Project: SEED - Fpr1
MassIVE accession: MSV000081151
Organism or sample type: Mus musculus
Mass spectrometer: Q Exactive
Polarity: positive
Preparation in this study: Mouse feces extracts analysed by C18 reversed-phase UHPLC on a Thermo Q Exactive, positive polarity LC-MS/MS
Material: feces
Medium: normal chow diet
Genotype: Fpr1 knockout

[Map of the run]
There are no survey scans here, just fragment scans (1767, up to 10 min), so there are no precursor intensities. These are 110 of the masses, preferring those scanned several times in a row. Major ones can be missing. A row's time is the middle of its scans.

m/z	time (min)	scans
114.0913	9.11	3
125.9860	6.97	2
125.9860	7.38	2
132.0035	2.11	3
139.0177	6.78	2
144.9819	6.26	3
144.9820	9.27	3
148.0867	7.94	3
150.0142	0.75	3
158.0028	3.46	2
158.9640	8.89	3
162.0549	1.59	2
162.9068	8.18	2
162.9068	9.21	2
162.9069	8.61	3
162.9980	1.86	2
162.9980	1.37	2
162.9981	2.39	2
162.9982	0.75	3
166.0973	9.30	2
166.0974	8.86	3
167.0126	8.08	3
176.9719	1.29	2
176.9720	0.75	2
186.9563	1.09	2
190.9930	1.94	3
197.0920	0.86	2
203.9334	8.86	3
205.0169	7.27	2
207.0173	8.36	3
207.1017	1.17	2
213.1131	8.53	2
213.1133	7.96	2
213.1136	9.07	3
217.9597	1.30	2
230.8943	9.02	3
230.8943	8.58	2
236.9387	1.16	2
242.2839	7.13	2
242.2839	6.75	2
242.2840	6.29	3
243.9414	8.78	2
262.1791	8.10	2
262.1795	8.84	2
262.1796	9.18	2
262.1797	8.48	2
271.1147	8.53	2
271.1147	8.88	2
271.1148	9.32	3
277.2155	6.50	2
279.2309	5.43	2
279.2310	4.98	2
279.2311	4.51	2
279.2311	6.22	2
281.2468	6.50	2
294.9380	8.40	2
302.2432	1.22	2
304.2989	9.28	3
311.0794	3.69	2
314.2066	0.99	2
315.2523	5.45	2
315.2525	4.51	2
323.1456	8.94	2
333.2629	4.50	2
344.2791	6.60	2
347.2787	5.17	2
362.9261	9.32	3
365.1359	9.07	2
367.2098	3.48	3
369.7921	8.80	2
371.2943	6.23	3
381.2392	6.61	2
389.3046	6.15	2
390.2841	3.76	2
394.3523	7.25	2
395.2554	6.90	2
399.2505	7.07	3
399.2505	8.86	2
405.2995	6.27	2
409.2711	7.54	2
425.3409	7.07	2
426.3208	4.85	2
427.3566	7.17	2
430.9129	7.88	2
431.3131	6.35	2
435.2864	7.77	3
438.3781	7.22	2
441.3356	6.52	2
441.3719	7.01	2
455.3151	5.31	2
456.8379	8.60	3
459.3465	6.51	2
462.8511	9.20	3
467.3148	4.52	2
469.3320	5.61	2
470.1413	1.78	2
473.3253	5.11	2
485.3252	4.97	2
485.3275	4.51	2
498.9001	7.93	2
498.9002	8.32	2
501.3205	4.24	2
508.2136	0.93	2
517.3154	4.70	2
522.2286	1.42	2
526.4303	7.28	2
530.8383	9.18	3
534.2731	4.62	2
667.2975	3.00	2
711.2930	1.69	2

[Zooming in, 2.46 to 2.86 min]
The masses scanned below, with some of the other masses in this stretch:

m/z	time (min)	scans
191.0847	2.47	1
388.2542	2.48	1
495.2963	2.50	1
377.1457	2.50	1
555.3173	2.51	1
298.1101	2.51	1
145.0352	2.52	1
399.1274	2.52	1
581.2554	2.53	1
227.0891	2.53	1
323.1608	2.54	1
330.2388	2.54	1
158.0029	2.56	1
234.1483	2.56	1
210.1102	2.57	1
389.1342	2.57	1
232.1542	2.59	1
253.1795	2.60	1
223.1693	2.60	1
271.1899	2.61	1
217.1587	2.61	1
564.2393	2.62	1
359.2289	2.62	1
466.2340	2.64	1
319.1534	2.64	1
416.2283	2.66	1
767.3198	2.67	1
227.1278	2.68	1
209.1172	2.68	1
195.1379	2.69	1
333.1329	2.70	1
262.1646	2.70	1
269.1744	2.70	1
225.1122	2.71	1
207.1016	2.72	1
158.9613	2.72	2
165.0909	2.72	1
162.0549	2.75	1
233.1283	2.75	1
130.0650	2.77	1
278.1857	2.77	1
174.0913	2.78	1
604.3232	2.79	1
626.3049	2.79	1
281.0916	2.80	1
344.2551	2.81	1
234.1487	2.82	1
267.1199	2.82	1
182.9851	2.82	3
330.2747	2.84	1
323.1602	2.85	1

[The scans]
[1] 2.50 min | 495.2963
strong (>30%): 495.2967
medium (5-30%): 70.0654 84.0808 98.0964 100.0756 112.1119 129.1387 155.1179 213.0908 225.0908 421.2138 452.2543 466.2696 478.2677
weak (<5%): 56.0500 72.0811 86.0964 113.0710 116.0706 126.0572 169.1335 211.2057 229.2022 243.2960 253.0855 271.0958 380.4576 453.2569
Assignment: Likely formula C28H38N4O4 ([M+H]+, ion C28H39N4O4+). Confidence 0.94.
Peaks: 495.2967 = C28H39N4O4+ (precursor) | 478.2677 = C28H36N3O4+ (NH3 lost) | 466.2696 = C27H36N3O4+ (CH3N lost) | 452.2543 = C26H34N3O4+ (C2H5N lost) | 421.2138 = C25H29N2O4+ (C3H10N2 lost) | 271.0958 = C16H15O4+ | 253.0855 = C16H13O3+ | 229.2022 = C11H25N4O+ | 225.0908 = C15H13O2+ | 213.0908 = C14H13O2+ | 211.2057 = C14H27O+ | 169.1335 = C9H17N2O+ | 155.1179 = C8H15N2O+ | 129.1387 = C7H17N2+ | 116.0706 = C5H10NO2+ | 113.0710 = C5H9N2O+ | 112.1119 = C7H14N+ | 100.0756 = C5H10NO+ | 98.0964 = C6H12N+ | 86.0964 = C5H12N+ | 84.0808 = C5H10N+ | 72.0811 = C4H10N+ | 70.0654 = C4H8N+ | 56.0500 = C3H6N+
Ranked candidates for C28H38N4O4 [M+H]+: O=C1CC2NCCCNCCCCN(CCCN1)C(=O)CCc1ccc(O)c(c1)Oc1ccc2cc1 (in silico): 0.17 | O=C1CC2NCCCNCCCCN(CCCN1)C(=O)C(Cc1ccc(O)cc1)c1cc2ccc1O (in silico): 0.03 | none of these: 0.80

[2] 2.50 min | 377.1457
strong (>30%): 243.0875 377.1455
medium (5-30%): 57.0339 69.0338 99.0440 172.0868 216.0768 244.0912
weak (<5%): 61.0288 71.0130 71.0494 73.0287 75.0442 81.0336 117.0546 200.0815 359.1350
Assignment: Level 2: Riboflavin | C17H20N4O6 | [M+H]+ | Cc1cc2nc3c(O)nc(=O)nc-3n(CC(O)C(O)C(O)CO)c2cc1C.
Peaks: 377.1455 = C17H21N4O6+ (precursor) | 359.1350 = C17H19N4O5+ (H2O lost) | 216.0768 = C11H10N3O2+ (C6H11NO4 lost) | 200.0815 = C11H10N3O+ (C6H11NO5 lost) | 172.0868 = C10H10N3+ | 117.0546 = C5H9O3+ | 99.0440 = C5H7O2+ | 81.0336 = C5H5O+ | 75.0442 = C3H7O2+ | 73.0287 = C3H5O2+ | 71.0494 = C4H7O+ | 71.0130 = C3H3O2+ | 69.0338 = C4H5O+ | 61.0288 = C2H5O2+ | 57.0339 = C3H5O+

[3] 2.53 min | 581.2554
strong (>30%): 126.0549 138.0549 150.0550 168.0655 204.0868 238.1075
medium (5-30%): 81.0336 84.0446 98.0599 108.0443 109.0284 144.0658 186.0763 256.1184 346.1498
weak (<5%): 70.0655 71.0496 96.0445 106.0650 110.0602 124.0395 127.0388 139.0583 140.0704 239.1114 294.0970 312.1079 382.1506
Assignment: By mass alone: 144.0658 C6H10NO3+, 126.0549 C6H8NO2+, 109.0284 C6H5O2+, 84.0446 C4H6NO+, 81.0336 C5H5O+.

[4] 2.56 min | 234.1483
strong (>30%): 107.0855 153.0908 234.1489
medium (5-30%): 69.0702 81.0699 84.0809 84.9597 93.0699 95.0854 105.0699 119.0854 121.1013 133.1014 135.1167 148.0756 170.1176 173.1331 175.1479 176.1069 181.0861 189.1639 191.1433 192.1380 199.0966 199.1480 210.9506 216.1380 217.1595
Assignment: Ion formula C14H20NO2+; adduct and structure open. Confidence 0.98.
Peaks: 234.1489 = C14H20NO2+ (precursor) | 216.1380 = C14H18NO+ (H2O lost) | 192.1380 = C12H18NO+ (C2H2O lost) | 191.1433 = C13H19O+ (HNCO lost) | 176.1069 = C11H14NO+ (C3H6O lost) | 175.1479 = C13H19+ (CHNO2 lost) | 173.1331 = C13H17+ (CH3NO2 lost) | 170.1176 = C9H16NO2+ (C5H4 lost) | 153.0908 = C9H13O2+ (C5H7N lost) | 148.0756 = C9H10NO+ (C5H10O lost) | 135.1167 = C10H15+ (C4H5NO2 lost) | 133.1014 = C10H13+ (C4H7NO2 lost) | 121.1013 = C9H13+ (C5H7NO2 lost) | 119.0854 = C9H11+ (C5H9NO2 lost) | 107.0855 = C8H11+ (C6H9NO2 lost) | 105.0699 = C8H9+ (C6H11NO2 lost) | 95.0854 = C7H11+ (C7H9NO2 lost) | 93.0699 = C7H9+ (C7H11NO2 lost) | 84.0809 = C5H10N+ (C9H10O2 lost) | 81.0699 = C6H9+ (C8H11NO2 lost) | 69.0702 = C5H9+ (C9H11NO2 lost)

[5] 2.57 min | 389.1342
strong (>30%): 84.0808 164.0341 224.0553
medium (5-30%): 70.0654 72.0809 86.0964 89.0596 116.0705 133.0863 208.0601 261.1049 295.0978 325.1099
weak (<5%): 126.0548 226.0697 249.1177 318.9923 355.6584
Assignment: Likely formula C19H20N2O7 ([M+H]+, ion C19H21N2O7+). A better scan would help confirm this. Confidence 0.86.
Peaks: 295.0978 = C18H15O4+ (CH6N2O3 lost) | 226.0697 = C10H12NO5+ (C9H9NO2 lost) | 224.0553 = C10H10NO5+ (C9H11NO2 lost) | 208.0601 = C10H10NO4+ (C9H11NO3 lost) | 164.0341 = C8H6NO3+ | 133.0863 = C6H13O3+ | 126.0548 = C6H8NO2+ | 116.0705 = C5H10NO2+ | 89.0596 = C4H9O2+ | 86.0964 = C5H12N+ | 84.0808 = C5H10N+ | 72.0809 = C4H10N+ | 70.0654 = C4H8N+

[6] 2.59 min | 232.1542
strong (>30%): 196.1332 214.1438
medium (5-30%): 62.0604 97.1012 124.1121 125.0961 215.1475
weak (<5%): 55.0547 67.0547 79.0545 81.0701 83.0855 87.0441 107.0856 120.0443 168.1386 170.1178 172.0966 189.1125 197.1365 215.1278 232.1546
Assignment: Ion formula C11H22NO4+; adduct and structure open. Confidence 1.00. Likely class: Hydroxy acids and derivatives.
Peaks: 232.1546 = C11H22NO4+ (precursor) | 214.1438 = C11H20NO3+ (H2O lost) | 196.1332 = C11H18NO2+ (2 H2O lost) | 125.0961 = C8H13O+ (C3H9NO3 lost) | 124.1121 = C8H14N+ (C3H8O4 lost) | 97.1012 = C7H13+ (C4H9NO4 lost) | 87.0441 = C4H7O2+ (C7H15NO2 lost) | 62.0604 = C2H8NO+ (C9H14O3 lost)

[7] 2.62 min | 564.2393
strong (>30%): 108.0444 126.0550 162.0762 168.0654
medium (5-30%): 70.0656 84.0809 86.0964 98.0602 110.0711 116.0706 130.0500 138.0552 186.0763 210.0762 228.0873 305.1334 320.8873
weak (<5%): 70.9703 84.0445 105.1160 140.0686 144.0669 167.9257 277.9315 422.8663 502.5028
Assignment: By mass alone: 138.0552 C7H8NO2+, 130.0500 C5H8NO3+, 126.0550 C6H8NO2+, 116.0706 C5H10NO2+, 110.0711 C5H8N3+, 108.0444 C6H6NO+, 98.0602 C5H8NO+, 86.0964 C5H12N+, 84.0809 C5H10N+, 70.0656 C4H8N+. Candidate ion formulas, none certain: C23H38N3O13+ 0.12.

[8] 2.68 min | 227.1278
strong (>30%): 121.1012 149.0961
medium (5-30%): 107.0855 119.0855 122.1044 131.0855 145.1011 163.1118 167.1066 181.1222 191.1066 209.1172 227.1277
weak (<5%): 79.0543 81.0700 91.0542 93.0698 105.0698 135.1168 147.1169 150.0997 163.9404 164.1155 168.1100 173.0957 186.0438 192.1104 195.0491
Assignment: Ion formula C12H19O4+; adduct and structure open. Confidence 1.00.
Peaks: 227.1277 = C12H19O4+ (precursor) | 209.1172 = C12H17O3+ (H2O lost) | 191.1066 = C12H15O2+ (2 H2O lost) | 181.1222 = C11H17O2+ (CH2O2 lost) | 167.1066 = C10H15O2+ (C2H4O2 lost) | 163.1118 = C11H15O+ (CH2O2 + H2O lost) | 149.0961 = C10H13O+ (C2H6O3 lost) | 145.1011 = C11H13+ | 135.1168 = C10H15+ (C2H4O4 lost) | 131.0855 = C10H11+ | 121.1012 = C9H13+ (C3H6O4 lost) | 119.0855 = C9H11+ (C3H8O4 lost) | 107.0855 = C8H11+ (C4H8O4 lost) | 105.0698 = C8H9+ (C4H10O4 lost)

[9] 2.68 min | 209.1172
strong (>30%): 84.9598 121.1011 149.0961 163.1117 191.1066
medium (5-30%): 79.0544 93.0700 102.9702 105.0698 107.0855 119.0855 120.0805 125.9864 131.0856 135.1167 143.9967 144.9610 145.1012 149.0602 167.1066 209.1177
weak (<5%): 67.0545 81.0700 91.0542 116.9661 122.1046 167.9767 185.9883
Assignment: Ion formula C12H17O3+; adduct and structure open. Confidence 1.00.
Peaks: 209.1177 = C12H17O3+ (precursor) | 191.1066 = C12H15O2+ (H2O lost) | 167.1066 = C10H15O2+ (C2H2O lost) | 163.1117 = C11H15O+ (CH2O2 lost) | 149.0961 = C10H13O+ (C2H4O2 lost) | 149.0602 = C9H9O2+ (C3H8O lost) | 145.1012 = C11H13+ (CH2O2 + H2O lost) | 135.1167 = C10H15+ (C2H2O3 lost) | 131.0856 = C10H11+ (C2H6O3 lost) | 121.1011 = C9H13+ (C3H4O3 lost) | 119.0855 = C9H11+ (C3H6O3 lost) | 107.0855 = C8H11+ (C4H6O3 lost) | 105.0698 = C8H9+ (C4H8O3 lost) | 93.0700 = C7H9+ (C5H8O3 lost) | 79.0544 = C6H7+ (C6H10O3 lost)

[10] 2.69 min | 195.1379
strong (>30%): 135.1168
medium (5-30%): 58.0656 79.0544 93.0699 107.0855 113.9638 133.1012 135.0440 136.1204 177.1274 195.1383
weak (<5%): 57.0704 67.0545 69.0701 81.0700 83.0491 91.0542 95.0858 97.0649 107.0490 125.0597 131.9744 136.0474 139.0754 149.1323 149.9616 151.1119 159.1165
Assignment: Ion formula C12H19O2+; adduct and structure open. Confidence 1.00.
Peaks: 195.1383 = C12H19O2+ (precursor) | 177.1274 = C12H17O+ (H2O lost) | 135.1168 = C10H15+ (C2H4O2 lost) | 133.1012 = C10H13+ (C2H6O2 lost) | 125.0597 = C7H9O2+ (C5H10 lost) | 107.0855 = C8H11+ (C4H8O2 lost) | 93.0699 = C7H9+ (C5H10O2 lost) | 79.0544 = C6H7+ (C6H12O2 lost)

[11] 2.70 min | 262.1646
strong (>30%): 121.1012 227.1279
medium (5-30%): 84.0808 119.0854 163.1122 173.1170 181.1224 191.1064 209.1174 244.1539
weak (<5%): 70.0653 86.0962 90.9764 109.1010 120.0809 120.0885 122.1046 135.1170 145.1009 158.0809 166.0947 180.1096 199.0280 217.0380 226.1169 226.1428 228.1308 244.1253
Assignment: Likely formula C12H20O5 ([M+NH4]+, ion C12H24NO5+). Confidence 0.96.
Peaks: 244.1539 = C12H22NO4+ (H2O lost) | 227.1279 = C12H19O4+ (H2O + NH3 lost) | 209.1174 = C12H17O3+ (2 H2O + NH3 lost) | 191.1064 = C12H15O2+ | 181.1224 = C11H17O2+ | 173.1170 = C9H17O3+ (C3H7NO2 lost) | 163.1122 = C11H15O+ | 121.1012 = C9H13+ | 119.0854 = C9H11+

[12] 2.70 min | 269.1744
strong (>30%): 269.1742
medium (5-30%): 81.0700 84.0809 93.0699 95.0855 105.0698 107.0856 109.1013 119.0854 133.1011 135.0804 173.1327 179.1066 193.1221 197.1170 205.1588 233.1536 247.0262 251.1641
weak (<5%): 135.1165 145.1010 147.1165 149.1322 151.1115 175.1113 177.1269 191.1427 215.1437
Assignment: Level 4: C15H25O4+.
Peaks: 269.1742 = C15H25O4+ (precursor) | 251.1641 = C15H23O3+ (H2O lost) | 233.1536 = C15H21O2+ (2 H2O lost) | 215.1437 = C15H19O+ (3 H2O lost) | 205.1588 = C14H21O+ (CH2O2 + H2O lost) | 197.1170 = C11H17O3+ (C4H8O lost) | 193.1221 = C12H17O2+ (C3H8O2 lost) | 191.1427 = C13H19O+ (C2H6O3 lost) | 179.1066 = C11H15O2+ (C4H10O2 lost) | 177.1269 = C12H17O+ (C3H8O3 lost) | 175.1113 = C12H15O+ | 173.1327 = C13H17+ | 151.1115 = C10H15O+ (C5H10O3 lost) | 149.1322 = C11H17+ (C4H8O4 lost) | 147.1165 = C11H15+ (C4H10O4 lost) | 145.1010 = C11H13+ | 135.1165 = C10H15+ (C5H10O4 lost) | 135.0804 = C9H11O+ (C6H14O3 lost) | 133.1011 = C10H13+ (C5H12O4 lost) | 119.0854 = C9H11+ (C6H14O4 lost) | 109.1013 = C8H13+ (C7H12O4 lost) | 107.0856 = C8H11+ (C7H14O4 lost) | 105.0698 = C8H9+ (C7H16O4 lost) | 95.0855 = C7H11+ (C8H14O4 lost) | 93.0699 = C7H9+ (C8H16O4 lost) | 81.0700 = C6H9+ (C9H16O4 lost)

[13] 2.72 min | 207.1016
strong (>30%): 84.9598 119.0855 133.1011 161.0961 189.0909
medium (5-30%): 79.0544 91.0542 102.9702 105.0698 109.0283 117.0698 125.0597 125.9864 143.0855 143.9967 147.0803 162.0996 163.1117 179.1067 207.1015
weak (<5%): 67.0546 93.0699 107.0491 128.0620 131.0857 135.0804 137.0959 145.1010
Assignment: Ion formula C12H15O3+; adduct and structure open. Confidence 1.00.
Peaks: 207.1015 = C12H15O3+ (precursor) | 189.0909 = C12H13O2+ (H2O lost) | 179.1067 = C11H15O2+ (CO lost) | 163.1117 = C11H15O+ (CO2 lost) | 161.0961 = C11H13O+ (CH2O2 lost) | 147.0803 = C10H11O+ (C2H4O2 lost) | 145.1010 = C11H13+ (CH2O3 lost) | 143.0855 = C11H11+ (CH2O2 + H2O lost) | 137.0959 = C9H13O+ (C3H2O2 lost) | 133.1011 = C10H13+ (C2H2O3 lost) | 125.0597 = C7H9O2+ (C5H6O lost) | 119.0855 = C9H11+ (C3H4O3 lost) | 117.0698 = C9H9+ (C3H6O3 lost) | 109.0283 = C6H5O2+ (C6H10O lost) | 105.0698 = C8H9+ (C4H6O3 lost) | 93.0699 = C7H9+ (C5H6O3 lost) | 91.0542 = C7H7+ (C5H8O3 lost) | 79.0544 = C6H7+ (C6H8O3 lost)

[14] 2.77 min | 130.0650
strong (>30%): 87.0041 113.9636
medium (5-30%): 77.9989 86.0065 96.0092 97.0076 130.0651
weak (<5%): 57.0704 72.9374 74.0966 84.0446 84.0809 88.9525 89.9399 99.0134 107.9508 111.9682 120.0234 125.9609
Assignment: Tentative composition C9H8N+. Possibly formed in the source. Some main peaks are unassigned, so the spectrum may be mixed.

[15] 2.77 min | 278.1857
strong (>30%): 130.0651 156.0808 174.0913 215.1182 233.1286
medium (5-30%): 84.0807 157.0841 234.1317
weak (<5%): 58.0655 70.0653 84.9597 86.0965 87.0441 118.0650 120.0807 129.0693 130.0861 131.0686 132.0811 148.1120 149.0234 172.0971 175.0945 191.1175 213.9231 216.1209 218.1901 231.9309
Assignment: Likely formula C15H20N2O2 ([M+NH4]+, ion C15H24N3O2+). Confidence 0.78.
Peaks: 233.1286 = C13H17N2O2+ (C2H7N lost) | 215.1182 = C13H15N2O+ | 174.0913 = C11H12NO+ (C4H12N2O lost) | 130.0651 = C9H8N+ (C6H16N2O2 lost) | 84.0807 = C5H10N+ (C10H14N2O2 lost)
Ranked candidates for C15H20N2O2 [M+NH4]+: N-[(2S)-1-hydroxy-3-(1H-indol-3-yl)propan-2-yl]butanamide, CCCC(=O)NC(CO)Cc1c[nH]c2ccccc12: 0.26 | CC(C)C(=O)NC(CO)Cc1c[nH]c2ccccc12 (in silico): 0.03 | none of these: 0.71

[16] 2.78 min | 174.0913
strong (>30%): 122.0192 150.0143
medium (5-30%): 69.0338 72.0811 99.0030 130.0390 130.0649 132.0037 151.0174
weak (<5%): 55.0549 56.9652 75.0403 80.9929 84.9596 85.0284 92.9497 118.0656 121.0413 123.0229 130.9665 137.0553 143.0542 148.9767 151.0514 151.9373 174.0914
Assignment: Tentative composition C11H12NO+. Possibly formed in the source. Some main peaks are unassigned, so the spectrum may be mixed.

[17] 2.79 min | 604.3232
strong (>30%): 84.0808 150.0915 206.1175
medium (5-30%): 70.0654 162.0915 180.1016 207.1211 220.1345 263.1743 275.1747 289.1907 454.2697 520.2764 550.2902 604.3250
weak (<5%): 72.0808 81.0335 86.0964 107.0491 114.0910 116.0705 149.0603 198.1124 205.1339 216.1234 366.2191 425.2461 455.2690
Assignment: Tentative composition C31H46N3O9+. Confidence 0.59.
Peaks: 604.3250 = C31H46N3O9+ (precursor) | 550.2902 = C31H40N3O6+ (3 H2O lost) | 520.2764 = C27H40N2O8+• | 454.2697 = C26H36N3O4+ (C5H10O5 lost) | 289.1907 = C17H25N2O2+ | 275.1747 = C16H23N2O2+ | 263.1743 = C15H23N2O2+ | 206.1175 = C12H16NO2+ | 180.1016 = C10H14NO2+ | 162.0915 = C10H12NO+ | 150.0915 = C9H12NO+ | 107.0491 = C7H7O+ | 86.0964 = C5H12N+ | 84.0808 = C5H10N+ | 72.0808 = C4H10N+ | 70.0654 = C4H8N+
Ranked candidates for C31H45N3O9 [M+H]+: O=C(CCc1ccc(O)cc1)NCCCN(CCCCNCC(=O)C(O)C(O)C(O)CO)C(=O)CCc1ccc(O)cc1 (in silico): 0.14 | none of these: 0.86

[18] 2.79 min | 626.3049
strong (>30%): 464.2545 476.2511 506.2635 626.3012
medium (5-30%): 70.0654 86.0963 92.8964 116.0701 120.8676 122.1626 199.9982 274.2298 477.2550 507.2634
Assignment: Mass differences fit C6H10O5 to 464.2545. By mass alone: 116.0701 C5H10NO2+, 86.0963 C5H12N+, 70.0654 C4H8N+.

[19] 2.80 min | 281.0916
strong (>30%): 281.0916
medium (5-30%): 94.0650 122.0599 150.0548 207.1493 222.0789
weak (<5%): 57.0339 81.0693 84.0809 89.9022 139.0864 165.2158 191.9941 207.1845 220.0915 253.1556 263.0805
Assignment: Tentative composition C16H13N2O3+. A better scan would help confirm this. Confidence 0.79.
Peaks: 281.0916 = C16H13N2O3+ (precursor) | 263.0805 = C16H11N2O2+ (H2O lost) | 222.0789 = C14H10N2O+• | 150.0548 = C8H8NO2+ (C8H5NO lost) | 122.0599 = C7H8NO+ (C9H5NO2 lost) | 94.0650 = C6H8N+ (C10H5NO3 lost) | 57.0339 = C3H5O+

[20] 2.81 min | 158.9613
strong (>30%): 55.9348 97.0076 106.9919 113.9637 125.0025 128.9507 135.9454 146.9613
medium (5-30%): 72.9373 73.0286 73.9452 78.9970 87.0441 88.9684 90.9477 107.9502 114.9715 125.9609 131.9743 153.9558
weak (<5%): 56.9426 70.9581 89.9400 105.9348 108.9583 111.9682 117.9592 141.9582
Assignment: Reads as salt cluster ion. Confidence 0.80.

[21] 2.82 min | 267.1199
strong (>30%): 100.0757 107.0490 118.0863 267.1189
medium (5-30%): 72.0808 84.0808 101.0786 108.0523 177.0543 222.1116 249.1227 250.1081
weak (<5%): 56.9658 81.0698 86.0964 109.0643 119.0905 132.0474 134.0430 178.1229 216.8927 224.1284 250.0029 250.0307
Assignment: Tentative composition C12H20NaO5+. Another ion of the same compound would help confirm this. Some main peaks are unassigned, so the spectrum may be mixed.

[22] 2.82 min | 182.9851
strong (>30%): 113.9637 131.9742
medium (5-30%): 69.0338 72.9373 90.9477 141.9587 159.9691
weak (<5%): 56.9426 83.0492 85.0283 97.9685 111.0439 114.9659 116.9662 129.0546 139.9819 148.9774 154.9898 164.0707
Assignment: Reads as inorganic or metal-containing ion. Confidence 0.80.

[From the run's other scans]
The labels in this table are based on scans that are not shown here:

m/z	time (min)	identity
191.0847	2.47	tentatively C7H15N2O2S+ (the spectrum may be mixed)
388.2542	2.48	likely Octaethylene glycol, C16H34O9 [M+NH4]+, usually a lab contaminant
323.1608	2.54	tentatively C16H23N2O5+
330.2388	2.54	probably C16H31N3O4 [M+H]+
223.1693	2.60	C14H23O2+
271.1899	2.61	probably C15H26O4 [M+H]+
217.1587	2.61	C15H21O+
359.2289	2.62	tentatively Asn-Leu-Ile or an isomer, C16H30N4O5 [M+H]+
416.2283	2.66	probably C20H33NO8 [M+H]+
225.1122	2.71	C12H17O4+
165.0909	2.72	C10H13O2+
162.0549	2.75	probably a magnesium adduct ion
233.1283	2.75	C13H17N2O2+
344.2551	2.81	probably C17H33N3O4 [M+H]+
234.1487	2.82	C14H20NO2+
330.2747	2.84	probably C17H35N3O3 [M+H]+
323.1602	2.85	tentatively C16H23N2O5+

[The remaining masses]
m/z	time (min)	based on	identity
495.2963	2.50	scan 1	probably C28H38N4O4 [M+H]+
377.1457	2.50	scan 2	putatively Riboflavin, C17H20N4O6 [M+H]+
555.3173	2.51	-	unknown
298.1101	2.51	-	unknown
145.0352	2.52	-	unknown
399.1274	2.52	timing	probably [M+Na]+ of the molecule that gives 377.1457 (putatively Riboflavin)
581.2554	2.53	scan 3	unknown
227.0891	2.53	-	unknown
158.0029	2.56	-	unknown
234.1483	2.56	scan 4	C14H20NO2+
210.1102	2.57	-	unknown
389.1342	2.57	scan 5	probably C19H20N2O7 [M+H]+
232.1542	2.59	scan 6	C11H22NO4+
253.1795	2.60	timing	probably [M+H-H2O]+ of the molecule that gives 271.1899 (C15H26O4)
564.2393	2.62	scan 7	unknown
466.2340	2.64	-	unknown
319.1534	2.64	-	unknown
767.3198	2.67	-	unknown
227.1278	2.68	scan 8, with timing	probably [M+H-H2O]+ of the molecule that gives 262.1646 (C12H20O5)
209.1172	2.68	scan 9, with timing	probably [M+H-2H2O]+ of the molecule that gives 262.1646 (C12H20O5)
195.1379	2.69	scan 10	C12H19O2+
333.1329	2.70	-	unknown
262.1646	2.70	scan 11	probably C12H20O5 [M+NH4]+
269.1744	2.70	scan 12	C15H25O4+
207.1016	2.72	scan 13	C12H15O3+
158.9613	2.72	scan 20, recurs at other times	probably a salt cluster ion (perhaps background, or a peak's tail)
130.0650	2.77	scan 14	tentatively C9H8N+ (the spectrum may be mixed)
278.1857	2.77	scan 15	probably C15H20N2O2 [M+NH4]+
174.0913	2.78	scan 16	tentatively C11H12NO+ (the spectrum may be mixed)
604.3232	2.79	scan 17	tentatively C31H46N3O9+
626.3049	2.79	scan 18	unknown
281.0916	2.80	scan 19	tentatively C16H13N2O3+
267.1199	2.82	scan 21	tentatively C12H20NaO5+ (the spectrum may be mixed)
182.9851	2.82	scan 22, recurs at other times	probably an inorganic or metal-containing ion (perhaps background, or a peak's tail)

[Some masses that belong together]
- At 2.50 min, 2 masses probably come from one molecule, putatively Riboflavin (C17H20N4O6): 377.1457 [M+H]+ and 399.1274 [M+Na]+.
- At 2.61 min, 2 masses probably come from one molecule, C15H26O4: 271.1899 [M+H]+ and 253.1795 [M+H-H2O]+.
- At 2.70 min, 3 masses probably come from one molecule, C12H20O5: 262.1646 [M+NH4]+, 227.1278 [M+H-H2O]+ and 209.1172 [M+H-2H2O]+.